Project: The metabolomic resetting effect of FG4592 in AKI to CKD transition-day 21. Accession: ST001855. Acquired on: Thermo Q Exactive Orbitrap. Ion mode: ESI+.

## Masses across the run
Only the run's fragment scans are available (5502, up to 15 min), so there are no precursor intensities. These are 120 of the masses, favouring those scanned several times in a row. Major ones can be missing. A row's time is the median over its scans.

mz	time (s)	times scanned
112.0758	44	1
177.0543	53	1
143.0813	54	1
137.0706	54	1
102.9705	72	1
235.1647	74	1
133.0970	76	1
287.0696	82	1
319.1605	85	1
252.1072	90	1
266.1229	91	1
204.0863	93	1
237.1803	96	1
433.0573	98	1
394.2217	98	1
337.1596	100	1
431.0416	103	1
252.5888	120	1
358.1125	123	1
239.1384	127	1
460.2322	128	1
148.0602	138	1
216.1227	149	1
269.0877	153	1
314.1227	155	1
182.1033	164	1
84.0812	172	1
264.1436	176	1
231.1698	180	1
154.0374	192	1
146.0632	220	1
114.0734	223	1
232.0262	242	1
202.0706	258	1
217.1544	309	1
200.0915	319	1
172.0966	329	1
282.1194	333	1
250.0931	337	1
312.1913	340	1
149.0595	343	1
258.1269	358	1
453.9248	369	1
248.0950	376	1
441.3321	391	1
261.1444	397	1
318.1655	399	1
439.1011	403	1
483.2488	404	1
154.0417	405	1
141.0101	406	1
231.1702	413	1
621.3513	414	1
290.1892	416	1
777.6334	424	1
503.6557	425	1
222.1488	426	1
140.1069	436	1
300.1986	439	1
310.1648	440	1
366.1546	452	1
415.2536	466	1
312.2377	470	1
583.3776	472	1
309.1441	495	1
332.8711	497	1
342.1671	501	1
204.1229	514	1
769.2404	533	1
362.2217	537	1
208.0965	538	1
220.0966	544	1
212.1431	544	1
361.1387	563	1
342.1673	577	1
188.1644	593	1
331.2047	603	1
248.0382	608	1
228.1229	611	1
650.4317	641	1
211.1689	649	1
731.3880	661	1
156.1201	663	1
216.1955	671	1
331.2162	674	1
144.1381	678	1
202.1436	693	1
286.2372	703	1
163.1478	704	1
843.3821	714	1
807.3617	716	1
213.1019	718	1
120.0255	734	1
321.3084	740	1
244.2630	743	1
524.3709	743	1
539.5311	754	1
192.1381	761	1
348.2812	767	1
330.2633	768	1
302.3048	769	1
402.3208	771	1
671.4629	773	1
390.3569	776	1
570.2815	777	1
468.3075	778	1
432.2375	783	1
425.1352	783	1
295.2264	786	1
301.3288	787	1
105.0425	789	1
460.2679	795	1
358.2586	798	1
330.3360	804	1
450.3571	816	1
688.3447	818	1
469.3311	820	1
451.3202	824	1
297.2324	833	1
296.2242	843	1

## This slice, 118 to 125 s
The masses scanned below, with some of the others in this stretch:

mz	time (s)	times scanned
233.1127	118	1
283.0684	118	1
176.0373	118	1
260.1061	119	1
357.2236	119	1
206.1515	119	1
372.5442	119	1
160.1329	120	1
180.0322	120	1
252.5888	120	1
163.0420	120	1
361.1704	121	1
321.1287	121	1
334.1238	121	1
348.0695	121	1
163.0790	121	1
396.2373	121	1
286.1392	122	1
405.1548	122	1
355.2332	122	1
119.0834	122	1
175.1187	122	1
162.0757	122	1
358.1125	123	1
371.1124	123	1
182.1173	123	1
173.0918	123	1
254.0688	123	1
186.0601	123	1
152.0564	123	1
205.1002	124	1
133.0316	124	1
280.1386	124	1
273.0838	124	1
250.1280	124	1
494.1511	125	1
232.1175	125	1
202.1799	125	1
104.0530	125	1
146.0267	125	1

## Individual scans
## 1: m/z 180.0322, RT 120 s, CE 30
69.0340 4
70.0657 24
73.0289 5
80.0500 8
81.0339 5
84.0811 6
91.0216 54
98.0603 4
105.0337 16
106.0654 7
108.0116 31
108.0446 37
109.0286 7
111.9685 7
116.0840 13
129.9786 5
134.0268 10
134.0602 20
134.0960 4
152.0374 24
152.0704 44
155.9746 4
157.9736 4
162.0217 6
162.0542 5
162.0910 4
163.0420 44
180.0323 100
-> Ion formula probably C5H10NO4S+. The call may need more than this one scan. The spectrum may be mixed.

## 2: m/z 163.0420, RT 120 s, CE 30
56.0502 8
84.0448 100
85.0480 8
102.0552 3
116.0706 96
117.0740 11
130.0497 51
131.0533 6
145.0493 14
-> By mass alone: 84.0448 C4H6NO+. Commonly read as 84.0448 (glutamate or glutamine fragment), though other structures fit. No formula scored well. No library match. The spectrum may be mixed.

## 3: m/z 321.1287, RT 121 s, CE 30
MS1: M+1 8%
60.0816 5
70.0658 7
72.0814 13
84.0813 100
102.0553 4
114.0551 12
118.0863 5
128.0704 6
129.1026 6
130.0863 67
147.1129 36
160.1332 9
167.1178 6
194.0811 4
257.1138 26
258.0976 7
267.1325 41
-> Ion formula probably C12H21N2O8+. Class: Carboxylic acids and derivatives.
Fragment ions:
- 60.0816: C3H10N+
- 70.0658: C4H8N+
- 72.0814: C4H10N+
- 84.0813: C5H10N+
- 102.0553: C4H8NO2+
- 114.0551: C5H8NO2+
- 118.0863: C5H12NO2+
- 128.0704: C6H10NO2+
- 129.1026: C6H13N2O+
- 130.0863: C6H12NO2+
- 147.1129: C6H15N2O2+
- 160.1332: C8H18NO2+
- 167.1178: C9H15N2O+
- 257.1138: C11H17N2O5+
- 258.0976: C11H16NO6+

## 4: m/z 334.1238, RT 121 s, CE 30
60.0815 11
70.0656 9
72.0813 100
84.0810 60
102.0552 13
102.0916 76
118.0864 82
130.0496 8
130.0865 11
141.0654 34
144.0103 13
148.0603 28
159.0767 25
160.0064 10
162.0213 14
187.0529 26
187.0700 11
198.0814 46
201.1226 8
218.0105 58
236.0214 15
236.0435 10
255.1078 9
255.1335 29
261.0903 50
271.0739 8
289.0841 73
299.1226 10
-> By mass alone: 159.0767 C6H11N2O3+, 141.0654 C6H9N2O2+, 130.0865 C6H12NO2+, 130.0496 C5H8NO3+, 118.0864 C5H12NO2+, 102.0916 C5H12NO+, 102.0552 C4H8NO2+, 84.0810 C5H10N+, 72.0813 C4H10N+, 70.0656 C4H8N+, 60.0815 C3H10N+. Commonly read as 84.0810 (lysine or pipecolate immonium), though other structures fit. Formula candidates: C12H20N3O8+ 0.26. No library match.

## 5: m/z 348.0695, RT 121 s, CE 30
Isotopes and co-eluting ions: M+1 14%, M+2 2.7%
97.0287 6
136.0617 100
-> [M+H]+ of C10H14N5O7P: adenosine 5'-monophosphate, Nc1ncnc2c1ncn2C1OC(COP(=O)(O)O)C(O)C1O, or an isomer much like it. Class: Purine nucleotides.
Structure candidates for C10H14N5O7P [M+H]+, most likely first:
- adenosine 5'-monophosphate, Nc1ncnc2c1ncn2C1OC(COP(=O)(O)O)C(O)C1O, p=0.41
- 2'-Adenylic acid, Nc1ncnc2c1ncn2C1OC(CO)C(O)C1OP(=O)(O)O, p=0.05
- 3'-AMP, Nc1ncnc2c1ncn2C1OC(CO)C(OP(=O)(O)O)C1O, p=0.04
- 7-(5-O-phosphono-ribofuranosyl)-7H-purin-2-amine, N=c1nc2ncn(C3OC(COP(=O)(O)O)C(O)C3O)c2c[nH]1, p=0.03
- none of these, p=0.47
Fragment ions:
- 97.0287: C5H5O2+
- 136.0617: C5H6N5+

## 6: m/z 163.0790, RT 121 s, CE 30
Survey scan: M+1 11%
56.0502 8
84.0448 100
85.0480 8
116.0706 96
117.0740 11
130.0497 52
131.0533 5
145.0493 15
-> [M+H]+ of C6H11NO4, probably Glutamic acid gamma methyl ester, COC(=O)CCC(N)C(=O)O. Class: Carboxylic acids and derivatives. What was isolated is the M+1 isotope of that ion.

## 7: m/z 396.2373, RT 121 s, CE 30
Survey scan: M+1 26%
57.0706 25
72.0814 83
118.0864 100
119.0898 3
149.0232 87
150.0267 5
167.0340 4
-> Formula candidates: C21H34NO6+ 0.89. If C21H34NO6+: fragments: 167.0340 C8H7O4+, 149.0232 C8H5O3+, 118.0864 C5H12NO2+, 72.0814 C4H10N+, 57.0706 C4H9+. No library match.

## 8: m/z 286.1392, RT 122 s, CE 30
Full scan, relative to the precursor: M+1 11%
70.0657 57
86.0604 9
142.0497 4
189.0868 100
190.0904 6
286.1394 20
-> Likely O=C(O)CNC(=O)C1CC(O)CN1C(=O)C1CCCN1 or a close isomer (C12H19N3O5, [M+H]+). Class: Carboxylic acids and derivatives.
Fragment ions:
- 70.0657: C4H8N+
- 86.0604: C4H8NO+
- 189.0868: C7H13N2O4+
- 286.1394: C12H20N3O5+ (precursor)

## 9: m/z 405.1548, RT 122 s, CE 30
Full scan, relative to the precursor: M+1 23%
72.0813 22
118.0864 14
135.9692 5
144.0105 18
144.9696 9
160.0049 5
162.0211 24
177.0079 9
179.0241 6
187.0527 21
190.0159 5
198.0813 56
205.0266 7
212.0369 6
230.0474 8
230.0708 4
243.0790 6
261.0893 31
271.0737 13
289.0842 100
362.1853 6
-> Reads as iron adduct ion (FeC15H34O7Na+).

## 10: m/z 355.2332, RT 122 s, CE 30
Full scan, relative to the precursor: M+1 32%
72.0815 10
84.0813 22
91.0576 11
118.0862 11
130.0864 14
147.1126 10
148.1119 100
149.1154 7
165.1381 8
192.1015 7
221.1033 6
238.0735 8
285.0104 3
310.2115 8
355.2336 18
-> Formula candidates: C17H31N4O4+ 0.52. Top candidate: [M+H]+ of C17H30N4O4. If C17H31N4O4+: peaks explained: 192.1015 C11H14NO2+, 165.1381 C10H17N2+, 148.1119 C10H14N+, 147.1126 C6H15N2O2+, 130.0864 C6H12NO2+, 118.0862 C5H12NO2+, 84.0813 C5H10N+, 72.0815 C4H10N+. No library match.

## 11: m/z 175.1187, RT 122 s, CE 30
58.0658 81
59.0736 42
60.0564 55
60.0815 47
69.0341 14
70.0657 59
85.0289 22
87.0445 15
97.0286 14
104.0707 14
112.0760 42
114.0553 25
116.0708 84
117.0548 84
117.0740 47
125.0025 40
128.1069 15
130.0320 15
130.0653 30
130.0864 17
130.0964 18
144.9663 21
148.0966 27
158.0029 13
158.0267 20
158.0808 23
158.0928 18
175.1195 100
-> Ion formula probably C6H15N4O2+.
Fragment ions:
- 58.0658: C3H8N+
- 60.0815: C3H10N+
- 69.0341: C4H5O+
- 70.0657: C4H8N+
- 85.0289: C4H5O2+
- 87.0445: C4H7O2+
- 104.0707: C4H10NO2+
- 114.0553: C5H8NO2+
- 116.0708: C5H10NO2+
- 158.0928: C6H12N3O2+
- 175.1195: C6H15N4O2+ (precursor)

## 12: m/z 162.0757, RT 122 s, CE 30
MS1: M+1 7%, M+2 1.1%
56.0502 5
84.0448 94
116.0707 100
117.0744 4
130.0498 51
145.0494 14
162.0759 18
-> C6H11NO4, seen as [M+H]+. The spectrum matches Glutamic acid gamma methyl ester, O=C(O)C(N)CCC(=O)OC (MSI level 2). No standard was run, so an isomer is possible.
Fragment ions:
- 56.0502: C3H6N+
- 84.0448: C4H6NO+
- 116.0707: C5H10NO2+
- 130.0498: C5H8NO3+
- 145.0494: C6H9O4+
- 162.0759: C6H12NO4+ (precursor)

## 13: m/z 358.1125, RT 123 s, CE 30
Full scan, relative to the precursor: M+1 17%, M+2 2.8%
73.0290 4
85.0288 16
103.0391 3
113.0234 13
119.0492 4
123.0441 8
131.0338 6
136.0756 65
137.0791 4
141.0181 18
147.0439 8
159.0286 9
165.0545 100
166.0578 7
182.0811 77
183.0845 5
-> The ion is C15H20NO9+. Class: Carboxylic acids and derivatives.
Fragment ions:
- 73.0290: C3H5O2+
- 85.0288: C4H5O2+
- 113.0234: C5H5O3+
- 119.0492: C8H7O+
- 123.0441: C7H7O2+
- 131.0338: C5H7O4+
- 136.0756: C8H10NO+
- 141.0181: C6H5O4+
- 147.0439: C9H7O2+
- 159.0286: C6H7O5+
- 165.0545: C9H9O3+
- 182.0811: C9H12NO3+

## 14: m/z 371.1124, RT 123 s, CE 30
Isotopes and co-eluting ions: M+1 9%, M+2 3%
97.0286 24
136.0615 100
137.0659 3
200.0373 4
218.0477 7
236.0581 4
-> [M+H]+ of C13H18N6O5S, probably s-adenosyl-l-cysteine, Nc1ncnc2c1ncn2C1OC(CSCC(N)C(=O)O)C(O)C1O. Class: 5'-deoxyribonucleosides.
Structure candidates for C13H18N6O5S [M+H]+, most likely first:
- s-adenosyl-l-cysteine, Nc1ncnc2c1ncn2C1OC(CSCC(N)C(=O)O)C(O)C1O, p=0.72
- none of these, p=0.28
Fragment ions:
- 97.0286: C5H5O2+
- 218.0477: C8H12NO4S+

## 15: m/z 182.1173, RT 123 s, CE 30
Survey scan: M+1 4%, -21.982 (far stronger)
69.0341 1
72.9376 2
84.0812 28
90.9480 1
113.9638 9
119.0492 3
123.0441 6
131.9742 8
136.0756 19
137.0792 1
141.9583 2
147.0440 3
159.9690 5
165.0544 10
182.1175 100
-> The ion is C10H16NO2+.
Fragment ions:
- 84.0812: C5H10N+
- 119.0492: C8H7O+
- 123.0441: C7H7O2+
- 136.0756: C8H10NO+
- 182.1175: C10H16NO2+ (precursor)

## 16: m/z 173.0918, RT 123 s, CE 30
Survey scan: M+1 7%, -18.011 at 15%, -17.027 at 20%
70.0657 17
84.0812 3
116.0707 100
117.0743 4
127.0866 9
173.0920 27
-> Likely Glycyl-L-proline, NCC(=O)N1CCCC1C(=O)O or a close isomer (C7H12N2O3, [M+H]+). Class: Carboxylic acids and derivatives.
Fragment ions:
- 70.0657: C4H8N+
- 116.0707: C5H10NO2+
- 127.0866: C6H11N2O+
- 173.0920: C7H13N2O3+ (precursor)

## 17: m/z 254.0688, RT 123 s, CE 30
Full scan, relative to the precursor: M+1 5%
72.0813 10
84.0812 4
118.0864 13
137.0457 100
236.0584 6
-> Ion formula probably C8H16NO6S+. A better scan would help confirm this.
Fragment ions:
- 72.0813: C4H10N+
- 118.0864: C5H12NO2+
- 137.0457: C4H9O5+
- 236.0584: C8H14NO5S+

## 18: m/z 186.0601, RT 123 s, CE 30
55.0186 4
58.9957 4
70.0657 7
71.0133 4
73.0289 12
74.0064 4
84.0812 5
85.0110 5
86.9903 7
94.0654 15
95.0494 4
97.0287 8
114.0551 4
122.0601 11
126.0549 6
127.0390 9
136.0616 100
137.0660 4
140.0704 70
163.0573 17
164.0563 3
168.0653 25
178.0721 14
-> By mass alone: 126.0549 C6H8NO2+, 122.0601 C7H8NO+, 97.0287 C5H5O2+, 94.0654 C6H8N+, 84.0812 C5H10N+, 73.0289 C3H5O2+, 70.0657 C4H8N+. No formula scored well. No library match. The spectrum may be mixed.

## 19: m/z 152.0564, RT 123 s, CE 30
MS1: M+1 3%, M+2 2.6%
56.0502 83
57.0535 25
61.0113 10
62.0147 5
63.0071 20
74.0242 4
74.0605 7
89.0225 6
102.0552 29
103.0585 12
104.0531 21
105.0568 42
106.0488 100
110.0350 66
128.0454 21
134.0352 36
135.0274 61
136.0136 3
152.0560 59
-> The ion is C5H6N5O+. A better scan would help confirm this.

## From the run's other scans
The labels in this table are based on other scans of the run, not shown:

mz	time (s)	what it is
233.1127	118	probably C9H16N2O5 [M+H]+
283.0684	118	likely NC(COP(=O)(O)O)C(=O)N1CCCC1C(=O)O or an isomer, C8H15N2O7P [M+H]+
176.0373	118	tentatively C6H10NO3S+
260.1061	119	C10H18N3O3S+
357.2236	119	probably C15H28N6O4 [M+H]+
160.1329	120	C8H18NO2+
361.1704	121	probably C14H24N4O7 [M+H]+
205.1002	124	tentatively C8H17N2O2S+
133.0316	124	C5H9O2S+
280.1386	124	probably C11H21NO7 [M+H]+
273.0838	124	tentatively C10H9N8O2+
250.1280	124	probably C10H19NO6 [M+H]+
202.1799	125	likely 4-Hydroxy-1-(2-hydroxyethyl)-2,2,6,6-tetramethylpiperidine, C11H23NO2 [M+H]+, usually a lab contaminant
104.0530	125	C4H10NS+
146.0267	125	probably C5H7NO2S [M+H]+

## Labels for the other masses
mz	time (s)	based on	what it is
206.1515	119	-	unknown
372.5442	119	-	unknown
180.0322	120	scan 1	tentatively C5H10NO4S+ (the spectrum may be mixed)
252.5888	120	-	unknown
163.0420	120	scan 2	unknown
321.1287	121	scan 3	tentatively C12H21N2O8+
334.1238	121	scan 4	unknown
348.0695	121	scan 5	adenosine 5'-monophosphate or an isomer, C10H14N5O7P [M+H]+
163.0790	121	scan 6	perhaps an isotope peak of C6H12NO4+
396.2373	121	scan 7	unknown
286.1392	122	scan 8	likely O=C(O)CNC(=O)C1CC(O)CN1C(=O)C1CCCN1 or an isomer, C12H19N3O5 [M+H]+
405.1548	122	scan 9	probably an iron adduct ion
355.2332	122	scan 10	unknown
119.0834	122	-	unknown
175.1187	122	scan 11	tentatively C6H15N4O2+
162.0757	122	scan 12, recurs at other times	putatively Glutamic acid gamma methyl ester, C6H11NO4 [M+H]+ (perhaps background, or a peak's tail)
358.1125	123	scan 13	C15H20NO9+
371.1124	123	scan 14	likely s-adenosyl-l-cysteine, C13H18N6O5S [M+H]+
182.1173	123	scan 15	C10H16NO2+
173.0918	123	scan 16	likely Glycyl-L-proline or an isomer, C7H12N2O3 [M+H]+
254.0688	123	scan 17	tentatively C8H16NO6S+
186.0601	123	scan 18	unknown
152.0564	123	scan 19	probably C5H6N5O+
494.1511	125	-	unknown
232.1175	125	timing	probably [M+H-H2O]+ of the molecule that gives 250.1280 (C10H19NO6)

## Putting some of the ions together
- At 124 s, 2 masses probably come from one molecule, C10H19NO6: 250.1280 [M+H]+ and 232.1175 [M+H-H2O]+.